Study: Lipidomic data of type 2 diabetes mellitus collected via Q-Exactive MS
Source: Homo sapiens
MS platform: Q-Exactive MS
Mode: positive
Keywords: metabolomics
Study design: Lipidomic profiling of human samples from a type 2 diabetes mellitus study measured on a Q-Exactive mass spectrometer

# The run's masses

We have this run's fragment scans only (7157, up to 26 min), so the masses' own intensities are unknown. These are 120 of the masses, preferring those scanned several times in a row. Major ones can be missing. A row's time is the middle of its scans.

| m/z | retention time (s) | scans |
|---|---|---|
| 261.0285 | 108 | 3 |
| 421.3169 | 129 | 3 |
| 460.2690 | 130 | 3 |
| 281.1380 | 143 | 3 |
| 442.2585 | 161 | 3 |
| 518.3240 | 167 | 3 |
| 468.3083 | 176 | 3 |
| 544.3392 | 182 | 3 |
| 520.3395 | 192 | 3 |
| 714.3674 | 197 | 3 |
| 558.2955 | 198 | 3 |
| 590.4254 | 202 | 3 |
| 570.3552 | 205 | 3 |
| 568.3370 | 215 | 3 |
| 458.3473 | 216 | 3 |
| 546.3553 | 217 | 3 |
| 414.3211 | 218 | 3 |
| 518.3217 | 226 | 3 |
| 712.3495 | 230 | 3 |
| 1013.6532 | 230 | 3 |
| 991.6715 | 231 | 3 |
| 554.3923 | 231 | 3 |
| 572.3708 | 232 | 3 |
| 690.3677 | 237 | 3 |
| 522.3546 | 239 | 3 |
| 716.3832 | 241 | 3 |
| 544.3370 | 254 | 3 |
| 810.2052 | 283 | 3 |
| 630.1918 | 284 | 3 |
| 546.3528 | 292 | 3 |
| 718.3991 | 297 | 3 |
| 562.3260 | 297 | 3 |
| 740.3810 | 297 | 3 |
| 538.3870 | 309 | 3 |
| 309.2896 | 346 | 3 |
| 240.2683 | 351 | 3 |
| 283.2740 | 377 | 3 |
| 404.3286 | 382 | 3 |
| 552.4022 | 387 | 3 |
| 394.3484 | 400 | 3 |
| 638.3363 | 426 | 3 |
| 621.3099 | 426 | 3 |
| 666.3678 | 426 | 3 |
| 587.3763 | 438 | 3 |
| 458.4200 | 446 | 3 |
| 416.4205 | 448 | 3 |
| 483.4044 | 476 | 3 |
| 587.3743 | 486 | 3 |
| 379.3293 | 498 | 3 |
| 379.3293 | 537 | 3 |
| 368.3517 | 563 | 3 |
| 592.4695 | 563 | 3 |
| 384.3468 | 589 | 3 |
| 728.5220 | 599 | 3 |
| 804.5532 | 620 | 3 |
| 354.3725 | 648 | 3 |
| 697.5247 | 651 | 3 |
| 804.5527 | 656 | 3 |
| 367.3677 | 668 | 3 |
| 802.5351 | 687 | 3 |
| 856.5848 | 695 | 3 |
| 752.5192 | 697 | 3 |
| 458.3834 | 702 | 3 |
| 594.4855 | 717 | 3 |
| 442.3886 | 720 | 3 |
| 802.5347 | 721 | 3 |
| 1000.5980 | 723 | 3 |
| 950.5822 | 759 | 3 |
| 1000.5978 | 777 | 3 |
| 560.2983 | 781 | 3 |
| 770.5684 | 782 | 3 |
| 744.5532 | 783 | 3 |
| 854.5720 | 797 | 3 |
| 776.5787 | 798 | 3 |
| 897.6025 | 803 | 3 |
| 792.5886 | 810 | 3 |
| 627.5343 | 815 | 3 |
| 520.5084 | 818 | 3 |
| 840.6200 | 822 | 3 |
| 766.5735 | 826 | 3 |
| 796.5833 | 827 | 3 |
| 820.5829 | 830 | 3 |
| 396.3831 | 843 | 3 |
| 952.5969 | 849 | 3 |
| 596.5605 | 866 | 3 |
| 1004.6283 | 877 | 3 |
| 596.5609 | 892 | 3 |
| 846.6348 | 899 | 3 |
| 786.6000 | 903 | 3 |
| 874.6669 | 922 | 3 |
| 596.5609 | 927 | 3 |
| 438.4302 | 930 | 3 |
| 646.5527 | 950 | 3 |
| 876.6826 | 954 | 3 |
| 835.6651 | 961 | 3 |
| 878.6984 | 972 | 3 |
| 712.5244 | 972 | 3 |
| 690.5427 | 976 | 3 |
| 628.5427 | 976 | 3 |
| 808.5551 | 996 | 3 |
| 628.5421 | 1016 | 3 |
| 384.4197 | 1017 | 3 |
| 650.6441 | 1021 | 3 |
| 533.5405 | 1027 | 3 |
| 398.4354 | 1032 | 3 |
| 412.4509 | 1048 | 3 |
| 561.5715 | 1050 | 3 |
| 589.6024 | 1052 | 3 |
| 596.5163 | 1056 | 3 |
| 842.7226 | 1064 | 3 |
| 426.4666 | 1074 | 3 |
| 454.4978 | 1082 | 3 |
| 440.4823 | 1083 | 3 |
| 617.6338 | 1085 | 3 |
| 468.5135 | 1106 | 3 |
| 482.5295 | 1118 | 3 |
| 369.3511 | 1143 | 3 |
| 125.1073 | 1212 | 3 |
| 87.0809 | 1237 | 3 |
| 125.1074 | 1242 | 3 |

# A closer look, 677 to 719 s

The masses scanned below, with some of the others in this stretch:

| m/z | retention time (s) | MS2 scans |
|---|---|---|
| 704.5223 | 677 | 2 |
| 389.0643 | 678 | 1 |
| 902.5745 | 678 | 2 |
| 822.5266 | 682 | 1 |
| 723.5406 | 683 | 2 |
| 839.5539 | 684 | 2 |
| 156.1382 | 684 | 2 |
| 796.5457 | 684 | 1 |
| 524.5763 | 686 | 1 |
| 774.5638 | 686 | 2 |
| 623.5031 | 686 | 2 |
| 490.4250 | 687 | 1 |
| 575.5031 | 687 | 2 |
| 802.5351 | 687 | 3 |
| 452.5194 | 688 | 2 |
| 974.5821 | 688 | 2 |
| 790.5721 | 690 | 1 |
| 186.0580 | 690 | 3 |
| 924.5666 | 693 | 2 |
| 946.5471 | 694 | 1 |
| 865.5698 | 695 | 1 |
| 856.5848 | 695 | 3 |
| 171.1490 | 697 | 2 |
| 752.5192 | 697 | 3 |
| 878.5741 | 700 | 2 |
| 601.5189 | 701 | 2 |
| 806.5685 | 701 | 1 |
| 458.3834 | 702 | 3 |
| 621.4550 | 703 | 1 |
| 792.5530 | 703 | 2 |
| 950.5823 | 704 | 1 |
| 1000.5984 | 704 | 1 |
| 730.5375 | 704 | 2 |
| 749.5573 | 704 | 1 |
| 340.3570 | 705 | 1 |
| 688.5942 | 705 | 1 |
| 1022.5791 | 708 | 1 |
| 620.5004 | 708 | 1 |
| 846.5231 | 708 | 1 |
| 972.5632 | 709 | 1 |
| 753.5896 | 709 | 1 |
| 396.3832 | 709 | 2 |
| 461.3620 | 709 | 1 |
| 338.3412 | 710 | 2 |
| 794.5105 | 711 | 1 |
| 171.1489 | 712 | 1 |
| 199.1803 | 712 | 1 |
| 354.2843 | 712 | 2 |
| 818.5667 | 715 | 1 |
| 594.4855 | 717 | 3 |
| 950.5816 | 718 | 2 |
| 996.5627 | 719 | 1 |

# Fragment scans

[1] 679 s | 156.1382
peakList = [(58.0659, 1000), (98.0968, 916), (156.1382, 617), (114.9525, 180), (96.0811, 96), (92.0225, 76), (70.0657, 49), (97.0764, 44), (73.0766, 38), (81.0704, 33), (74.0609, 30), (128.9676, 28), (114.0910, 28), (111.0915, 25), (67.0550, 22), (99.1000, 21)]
[M+H]+ of C9H17NO; best candidate, uncertain: Triacetonamine, CC1(C)CC(=O)CC(C)(C)N1. (p = 0.66).
Peak assignments:
  m/z 156.1382 C9H18NO+ (precursor)
  m/z 98.0968 C6H12N+ (loss of C3H6O)
  m/z 96.0811 C6H10N+ (loss of C3H8O)
  m/z 70.0657 C4H8N+ (loss of C5H10O)
  m/z 58.0659 C3H8N+ (loss of C6H10O)
Structure candidates for C9H17NO [M+H]+, most likely first:
  Triacetonamine, CC1(C)CC(=O)CC(C)(C)N1 66%
  none of these 34%

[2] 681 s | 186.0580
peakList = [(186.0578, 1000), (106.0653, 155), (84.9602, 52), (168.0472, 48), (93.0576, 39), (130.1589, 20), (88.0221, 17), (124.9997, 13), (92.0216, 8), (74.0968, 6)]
Ion formula probably C8H12NO2S+. (p = 0.62).
Peak assignments:
  m/z 186.0578 C8H12NO2S+ (precursor)
  m/z 168.0472 C8H10NOS+ (loss of H2O)
  m/z 106.0653 C7H8N+ (loss of CH4O2S)
  m/z 93.0576 C6H7N+•
  m/z 88.0221 C3H6NS+ (loss of C5H6O2)

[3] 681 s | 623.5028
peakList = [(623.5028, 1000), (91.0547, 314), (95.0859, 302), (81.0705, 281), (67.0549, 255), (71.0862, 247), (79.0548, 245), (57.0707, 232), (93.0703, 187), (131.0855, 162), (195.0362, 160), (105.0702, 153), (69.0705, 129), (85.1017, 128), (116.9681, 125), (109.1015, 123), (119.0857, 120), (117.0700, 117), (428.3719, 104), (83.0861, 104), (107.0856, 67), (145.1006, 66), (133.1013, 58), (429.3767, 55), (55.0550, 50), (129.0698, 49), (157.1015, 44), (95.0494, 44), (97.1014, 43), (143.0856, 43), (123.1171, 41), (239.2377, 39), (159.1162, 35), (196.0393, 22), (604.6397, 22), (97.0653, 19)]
Ion formula probably C41H67O4+.
Peak assignments:
  m/z 623.5028 C41H67O4+ (precursor)
  m/z 239.2377 C16H31O+
  m/z 159.1162 C12H15+
  m/z 157.1015 C12H13+
  m/z 145.1006 C11H13+
  m/z 143.0856 C11H11+
  m/z 133.1013 C10H13+
  m/z 131.0855 C10H11+
  m/z 129.0698 C10H9+
  m/z 123.1171 C9H15+
  m/z 119.0857 C9H11+
  m/z 117.0700 C9H9+
  m/z 109.1015 C8H13+
  m/z 107.0856 C8H11+
  m/z 105.0702 C8H9+
  m/z 97.1014 C7H13+
  m/z 97.0653 C6H9O+
  m/z 95.0859 C7H11+
  m/z 95.0494 C6H7O+
  m/z 93.0703 C7H9+
  m/z 91.0547 C7H7+
  m/z 85.1017 C6H13+
  m/z 83.0861 C6H11+
  m/z 81.0705 C6H9+
  m/z 79.0548 C6H7+
  m/z 71.0862 C5H11+
  m/z 69.0705 C5H9+
  m/z 67.0549 C5H7+
  m/z 57.0707 C4H9+
  m/z 55.0550 C4H7+

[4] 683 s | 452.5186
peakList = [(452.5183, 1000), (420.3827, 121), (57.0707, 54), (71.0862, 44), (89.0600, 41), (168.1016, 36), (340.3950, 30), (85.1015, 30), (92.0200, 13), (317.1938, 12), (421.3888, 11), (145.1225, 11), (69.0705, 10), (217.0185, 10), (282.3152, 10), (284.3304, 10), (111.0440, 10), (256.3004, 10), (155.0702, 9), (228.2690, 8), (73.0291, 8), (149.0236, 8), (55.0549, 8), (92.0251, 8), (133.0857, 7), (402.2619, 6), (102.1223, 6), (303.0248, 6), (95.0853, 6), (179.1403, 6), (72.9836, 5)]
Ion formula probably C31H66N+.

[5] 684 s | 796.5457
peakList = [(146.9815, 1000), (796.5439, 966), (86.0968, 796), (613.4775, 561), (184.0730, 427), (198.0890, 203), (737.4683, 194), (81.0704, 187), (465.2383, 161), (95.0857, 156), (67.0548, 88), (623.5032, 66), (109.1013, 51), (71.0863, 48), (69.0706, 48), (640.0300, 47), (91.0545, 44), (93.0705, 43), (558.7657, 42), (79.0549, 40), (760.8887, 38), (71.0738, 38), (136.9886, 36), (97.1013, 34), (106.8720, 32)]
Probably PC 34:2;O, C42H80NO9P, as [M+Na]+. (p = 0.80).
Peak assignments:
  m/z 796.5439 C42H80NNaO9P+ (precursor)
  m/z 613.4775 C39H66O3P+
  m/z 465.2383 C23H39NaO6P+
  m/z 146.9815 C2H5NaO4P+
  m/z 109.1013 C8H13+
  m/z 95.0857 C7H11+
  m/z 93.0705 C7H9+
  m/z 91.0545 C7H7+
  m/z 86.0968 C5H12N+
  m/z 81.0704 C6H9+
  m/z 71.0863 C5H11+
  m/z 69.0706 C5H9+
  m/z 67.0548 C5H7+

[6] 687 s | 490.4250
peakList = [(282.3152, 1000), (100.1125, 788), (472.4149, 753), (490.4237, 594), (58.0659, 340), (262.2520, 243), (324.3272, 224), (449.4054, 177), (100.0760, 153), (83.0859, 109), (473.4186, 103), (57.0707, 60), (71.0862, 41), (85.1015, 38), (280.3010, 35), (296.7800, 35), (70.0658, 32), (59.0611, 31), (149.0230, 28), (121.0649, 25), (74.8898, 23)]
Ion formula probably C31H56NO3+. (p = 0.76).
Peak assignments:
  m/z 490.4237 C31H56NO3+ (precursor)
  m/z 472.4149 C31H54NO2+ (loss of H2O)
  m/z 324.3272 C21H42NO+ (loss of C10H14O2)
  m/z 282.3152 C19H40N+
  m/z 100.1125 C6H14N+
  m/z 100.0760 C5H10NO+
  m/z 83.0859 C6H11+
  m/z 71.0862 C5H11+
  m/z 58.0659 C3H8N+
  m/z 57.0707 C4H9+

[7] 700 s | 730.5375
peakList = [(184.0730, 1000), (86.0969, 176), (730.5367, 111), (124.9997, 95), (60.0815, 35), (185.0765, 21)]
Fragments are those of a phosphatidylcholine. Mass fits PC 32:2, C40H76NO8P, as [M+H]+.
Peak assignments:
  m/z 730.5367 C40H77NO8P+ (precursor)
  m/z 184.0730 C5H15NO4P+
  m/z 124.9997 C2H6O4P+
  m/z 86.0969 C5H12N+

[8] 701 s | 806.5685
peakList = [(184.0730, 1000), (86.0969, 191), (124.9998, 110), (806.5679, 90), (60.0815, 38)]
Level 3: PC 38:6 | C46H80NO8P | [M+H]+.
Peak assignments:
  m/z 806.5679 C46H81NO8P+ (precursor)
  m/z 184.0730 C5H15NO4P+
  m/z 124.9998 C2H6O4P+
  m/z 86.0969 C5H12N+

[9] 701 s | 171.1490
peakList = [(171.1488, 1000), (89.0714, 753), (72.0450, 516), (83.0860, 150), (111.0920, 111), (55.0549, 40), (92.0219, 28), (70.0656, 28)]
C9H19N2O+; most likely C9H18N2O as [M+H]+. No structure assigned. (p = 0.92).
Peak assignments:
  m/z 171.1488 C9H19N2O+ (precursor)
  m/z 111.0920 C6H11N2+ (loss of C3H8O)
  m/z 89.0714 C3H9N2O+ (loss of C6H10)
  m/z 83.0860 C6H11+ (loss of C3H8N2O)
  m/z 72.0450 C3H6NO+ (loss of C6H13N)
  m/z 55.0549 C4H7+ (loss of C5H12N2O)
Structure candidates for C9H18N2O [M+H]+, most likely first:
  3-Cyclohexyl-1,1-dimethylurea, CN(C)C(=O)NC1CCCCC1 28%
  none of these 72%

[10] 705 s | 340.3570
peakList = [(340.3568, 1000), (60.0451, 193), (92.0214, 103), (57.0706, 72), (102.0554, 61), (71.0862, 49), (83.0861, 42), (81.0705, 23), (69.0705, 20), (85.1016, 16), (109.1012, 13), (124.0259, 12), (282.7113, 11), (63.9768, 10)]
Tentatively N-icosylacetamide, CCCCCCCCCCCCCCCCCCCCNC(C)=O or a related isomer (C22H45NO, [M+H]+). (p = 0.51).
Peak assignments:
  m/z 340.3568 C22H46NO+ (precursor)
  m/z 109.1012 C8H13+
  m/z 85.1016 C6H13+
  m/z 83.0861 C6H11+
  m/z 81.0705 C6H9+
  m/z 71.0862 C5H11+
  m/z 69.0705 C5H9+
  m/z 60.0451 C2H6NO+
  m/z 57.0706 C4H9+
Structure candidates for C22H45NO [M+H]+, most likely first:
  N-icosylacetamide, CCCCCCCCCCCCCCCCCCCCNC(C)=O 27%
  none of these 73%

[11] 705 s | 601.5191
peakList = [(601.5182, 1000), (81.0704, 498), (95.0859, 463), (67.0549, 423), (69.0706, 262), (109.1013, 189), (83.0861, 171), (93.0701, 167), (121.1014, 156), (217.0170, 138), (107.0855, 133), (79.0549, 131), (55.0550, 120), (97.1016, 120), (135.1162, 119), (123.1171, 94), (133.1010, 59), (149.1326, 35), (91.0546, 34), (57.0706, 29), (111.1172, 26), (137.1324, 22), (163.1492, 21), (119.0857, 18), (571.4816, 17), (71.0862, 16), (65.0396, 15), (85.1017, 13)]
C39H69O4+; most likely C39H70O5 as [M+H-H2O]+. No structure assigned. (p = 0.91).
Peak assignments:
  m/z 601.5182 C39H69O4+ (precursor)
  m/z 163.1492 C12H19+
  m/z 149.1326 C11H17+
  m/z 137.1324 C10H17+
  m/z 135.1162 C10H15+
  m/z 133.1010 C10H13+
  m/z 123.1171 C9H15+
  m/z 121.1014 C9H13+
  m/z 111.1172 C8H15+
  m/z 109.1013 C8H13+
  m/z 107.0855 C8H11+
  m/z 97.1016 C7H13+
  m/z 95.0859 C7H11+
  m/z 93.0701 C7H9+
  m/z 91.0546 C7H7+
  m/z 83.0861 C6H11+
  m/z 81.0704 C6H9+
  m/z 79.0549 C6H7+
  m/z 69.0706 C5H9+
  m/z 67.0549 C5H7+
  m/z 57.0706 C4H9+
  m/z 55.0550 C4H7+

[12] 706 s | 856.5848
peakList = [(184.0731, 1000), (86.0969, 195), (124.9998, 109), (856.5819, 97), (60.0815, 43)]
Lipid: PC 42:9 (C50H82NO8P, [M+H]+).
Peak assignments:
  m/z 856.5819 C50H83NO8P+ (precursor)
  m/z 184.0731 C5H15NO4P+
  m/z 124.9998 C2H6O4P+
  m/z 86.0969 C5H12N+
  m/z 60.0815 C3H10N+

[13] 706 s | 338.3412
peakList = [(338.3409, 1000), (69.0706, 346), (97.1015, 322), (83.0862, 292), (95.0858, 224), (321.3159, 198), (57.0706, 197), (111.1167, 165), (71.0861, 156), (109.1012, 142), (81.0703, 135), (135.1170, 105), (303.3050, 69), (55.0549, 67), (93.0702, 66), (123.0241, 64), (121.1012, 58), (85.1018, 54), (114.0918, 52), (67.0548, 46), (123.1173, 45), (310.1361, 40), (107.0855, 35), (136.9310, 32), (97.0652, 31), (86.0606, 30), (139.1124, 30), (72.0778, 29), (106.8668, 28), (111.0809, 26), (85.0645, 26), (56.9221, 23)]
Level 3: C22H43NO | [M+H]+ | FA 22:1 amide or isomer.
Peak assignments:
  m/z 338.3409 C22H44NO+ (precursor)
  m/z 321.3159 C22H41O+ (loss of NH3)
  m/z 303.3050 C22H39+ (loss of H2O + NH3)
  m/z 139.1124 C9H15O+ (loss of C13H29N)
  m/z 135.1170 C10H15+
  m/z 123.1173 C9H15+
  m/z 121.1012 C9H13+
  m/z 114.0918 C6H12NO+
  m/z 111.1167 C8H15+
  m/z 111.0809 C7H11O+
  m/z 109.1012 C8H13+
  m/z 107.0855 C8H11+
  m/z 97.1015 C7H13+
  m/z 97.0652 C6H9O+
  m/z 95.0858 C7H11+
  m/z 93.0702 C7H9+
  m/z 86.0606 C4H8NO+
  m/z 85.1018 C6H13+
  m/z 83.0862 C6H11+
  m/z 81.0703 C6H9+
  m/z 71.0861 C5H11+
  m/z 69.0706 C5H9+
  m/z 67.0548 C5H7+
  m/z 57.0706 C4H9+
  m/z 55.0549 C4H7+

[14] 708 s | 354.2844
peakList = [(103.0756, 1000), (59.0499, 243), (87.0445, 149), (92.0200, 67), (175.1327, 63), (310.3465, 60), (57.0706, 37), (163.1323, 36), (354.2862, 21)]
C17H40NO6+; most likely C17H36O6 as [M+NH4]+. No structure assigned. (p = 0.94). Likely class: Organooxygen compounds.
Peak assignments:
  m/z 354.2862 C17H40NO6+ (precursor)
  m/z 175.1327 C9H19O3+
  m/z 103.0756 C5H11O2+
  m/z 87.0445 C4H7O2+
  m/z 59.0499 C3H7O+
Structure candidates for C17H36O6 [M+NH4]+, most likely first:
  CCCCOCCOCCOCOCCOCCOCCCC 42%
  none of these 58%

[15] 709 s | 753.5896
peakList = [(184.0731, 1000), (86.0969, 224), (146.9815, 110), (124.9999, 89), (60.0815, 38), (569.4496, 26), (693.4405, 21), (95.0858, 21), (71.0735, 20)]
Ion formula probably C41H83N2NaO6P+. A better scan would help confirm this. (p = 0.75).
Peak assignments:
  m/z 146.9815 C2H5NaO4P+
  m/z 86.0969 C5H12N+

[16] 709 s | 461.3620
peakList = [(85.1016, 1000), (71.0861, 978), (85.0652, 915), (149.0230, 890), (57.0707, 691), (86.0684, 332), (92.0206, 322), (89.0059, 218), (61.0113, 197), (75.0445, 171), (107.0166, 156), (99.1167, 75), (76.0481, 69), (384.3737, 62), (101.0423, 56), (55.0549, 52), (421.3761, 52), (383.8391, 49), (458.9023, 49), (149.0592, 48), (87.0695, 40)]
C29H49O4+; most likely C29H48O4 as [M+H]+. No structure assigned. (p = 0.95).
Peak assignments:
  m/z 149.0592 C9H9O2+
  m/z 149.0230 C8H5O3+
  m/z 99.1167 C7H15+
  m/z 85.1016 C6H13+
  m/z 85.0652 C5H9O+
  m/z 75.0445 C3H7O2+
  m/z 71.0861 C5H11+
  m/z 57.0707 C4H9+
  m/z 55.0549 C4H7+

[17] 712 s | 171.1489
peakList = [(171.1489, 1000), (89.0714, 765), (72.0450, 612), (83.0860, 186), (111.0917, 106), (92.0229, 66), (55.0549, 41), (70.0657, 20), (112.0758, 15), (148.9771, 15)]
C9H19N2O+; most likely C9H18N2O as [M+H]+. No structure assigned. (p = 0.92).
Peak assignments:
  m/z 171.1489 C9H19N2O+ (precursor)
  m/z 111.0917 C6H11N2+ (loss of C3H8O)
  m/z 89.0714 C3H9N2O+ (loss of C6H10)
  m/z 83.0860 C6H11+ (loss of C3H8N2O)
  m/z 72.0450 C3H6NO+ (loss of C6H13N)
  m/z 55.0549 C4H7+ (loss of C5H12N2O)
Structure candidates for C9H18N2O [M+H]+, most likely first:
  3-Cyclohexyl-1,1-dimethylurea, CN(C)C(=O)NC1CCCCC1 28%
  none of these 72%

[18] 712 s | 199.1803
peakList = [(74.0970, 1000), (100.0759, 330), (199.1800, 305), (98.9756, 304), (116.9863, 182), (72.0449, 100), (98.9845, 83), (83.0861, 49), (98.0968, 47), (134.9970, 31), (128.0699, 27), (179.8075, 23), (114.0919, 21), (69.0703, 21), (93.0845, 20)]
C11H23N2O+; most likely C11H22N2O as [M+H]+. No structure assigned. (p = 0.96).
Peak assignments:
  m/z 199.1800 C11H23N2O+ (precursor)
  m/z 100.0759 C5H10NO+ (loss of C6H13N)
  m/z 98.0968 C6H12N+ (loss of C5H11NO)
  m/z 83.0861 C6H11+ (loss of C5H12N2O)
  m/z 74.0970 C4H12N+ (loss of C7H11NO)
  m/z 72.0449 C3H6NO+ (loss of C8H17N)
Structure candidates for C11H22N2O [M+H]+, most likely first:
  3-cyclohexyl-1,1-diethylurea, CCN(CC)C(=O)NC1CCCCC1 13%
  none of these 87%

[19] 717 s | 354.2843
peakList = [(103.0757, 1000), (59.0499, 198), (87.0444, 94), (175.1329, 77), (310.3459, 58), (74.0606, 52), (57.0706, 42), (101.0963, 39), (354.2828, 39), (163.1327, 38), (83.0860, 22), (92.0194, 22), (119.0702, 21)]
C17H40NO6+; most likely C17H36O6 as [M+NH4]+. No structure assigned. (p = 0.94). Likely class: Organooxygen compounds.
Peak assignments:
  m/z 354.2828 C17H40NO6+ (precursor)
  m/z 175.1329 C9H19O3+
  m/z 103.0757 C5H11O2+
  m/z 87.0444 C4H7O2+
  m/z 59.0499 C3H7O+
  m/z 57.0706 C4H9+
Structure candidates for C17H36O6 [M+NH4]+, most likely first:
  CCCCOCCOCCOCOCCOCCOCCCC 42%
  none of these 58%

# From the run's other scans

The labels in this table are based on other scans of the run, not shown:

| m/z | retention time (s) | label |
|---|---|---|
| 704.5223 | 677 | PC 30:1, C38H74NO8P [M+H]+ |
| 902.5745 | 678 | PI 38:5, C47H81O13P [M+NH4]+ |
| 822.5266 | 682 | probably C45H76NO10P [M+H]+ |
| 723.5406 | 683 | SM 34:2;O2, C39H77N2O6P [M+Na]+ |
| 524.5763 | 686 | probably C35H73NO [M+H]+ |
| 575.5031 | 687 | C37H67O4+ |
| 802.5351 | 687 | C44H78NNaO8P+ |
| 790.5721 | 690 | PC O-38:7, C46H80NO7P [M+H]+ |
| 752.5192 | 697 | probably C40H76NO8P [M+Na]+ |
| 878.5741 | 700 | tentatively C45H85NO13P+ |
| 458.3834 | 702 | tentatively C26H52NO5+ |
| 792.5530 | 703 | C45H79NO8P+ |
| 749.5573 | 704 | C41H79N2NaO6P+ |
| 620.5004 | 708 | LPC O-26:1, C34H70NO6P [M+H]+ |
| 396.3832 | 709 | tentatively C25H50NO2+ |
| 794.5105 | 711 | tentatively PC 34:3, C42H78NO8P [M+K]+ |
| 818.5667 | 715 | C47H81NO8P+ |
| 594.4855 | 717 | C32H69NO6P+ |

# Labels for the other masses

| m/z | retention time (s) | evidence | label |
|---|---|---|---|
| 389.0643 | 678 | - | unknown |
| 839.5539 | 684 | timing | probably [M+NH4]+ of the molecule that gives 822.5266 (C45H76NO10P) |
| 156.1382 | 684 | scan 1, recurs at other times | tentatively Triacetonamine, C9H17NO [M+H]+, usually a lab contaminant (perhaps background, or a peak's tail) |
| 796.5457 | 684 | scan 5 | likely PC 34:2;O, C42H80NO9P [M+Na]+ |
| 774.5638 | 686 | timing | probably [M+H]+ of the molecule that gives 796.5457 (likely PC 34:2;O) |
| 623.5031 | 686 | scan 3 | tentatively C41H67O4+ |
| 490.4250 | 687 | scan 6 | tentatively C31H56NO3+ |
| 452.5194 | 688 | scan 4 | tentatively C31H66N+ |
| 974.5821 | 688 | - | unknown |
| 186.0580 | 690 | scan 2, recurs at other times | tentatively C8H12NO2S+ (perhaps background, or a peak's tail) |
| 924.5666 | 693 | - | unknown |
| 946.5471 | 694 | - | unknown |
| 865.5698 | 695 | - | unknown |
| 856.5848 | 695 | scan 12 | PC 42:9, C50H82NO8P [M+H]+ |
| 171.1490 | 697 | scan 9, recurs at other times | probably C9H18N2O [M+H]+ (perhaps background, or a peak's tail) |
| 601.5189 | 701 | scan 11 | probably C39H70O5 [M+H-H2O]+ |
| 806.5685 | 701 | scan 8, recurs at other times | PC 38:6, C46H80NO8P [M+H]+ (perhaps background, or a peak's tail) |
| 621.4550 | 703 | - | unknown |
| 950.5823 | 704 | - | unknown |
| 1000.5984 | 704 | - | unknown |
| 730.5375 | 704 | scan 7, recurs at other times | PC 32:2, C40H76NO8P [M+H]+ (perhaps background, or a peak's tail) |
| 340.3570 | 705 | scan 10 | tentatively N-icosylacetamide or an isomer, C22H45NO [M+H]+ |
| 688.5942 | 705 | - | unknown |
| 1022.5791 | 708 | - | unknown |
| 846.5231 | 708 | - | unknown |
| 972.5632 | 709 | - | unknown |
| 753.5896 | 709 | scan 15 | tentatively C41H83N2NaO6P+ |
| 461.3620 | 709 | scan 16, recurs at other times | probably C29H48O4 [M+H]+ (perhaps background, or a peak's tail) |
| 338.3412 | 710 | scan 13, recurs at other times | tentatively FA 22:1 amide or an isomer, C22H43NO [M+H]+, usually a lab contaminant (perhaps background, or a peak's tail) |
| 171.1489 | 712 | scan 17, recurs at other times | probably C9H18N2O [M+H]+ (perhaps background, or a peak's tail) |
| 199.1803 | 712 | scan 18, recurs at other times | probably C11H22N2O [M+H]+ (perhaps background, or a peak's tail) |
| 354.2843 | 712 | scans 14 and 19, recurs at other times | probably C17H36O6 [M+NH4]+ (perhaps background, or a peak's tail) |
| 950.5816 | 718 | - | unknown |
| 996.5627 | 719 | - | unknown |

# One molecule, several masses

- At 682 s, 2 masses probably come from one molecule, C45H76NO10P: 822.5266 [M+H]+ and 839.5539 [M+NH4]+.
- At 684 s, 2 masses probably come from one molecule, likely PC 34:2;O (C42H80NO9P): 796.5457 [M+Na]+ and 774.5638 [M+H]+.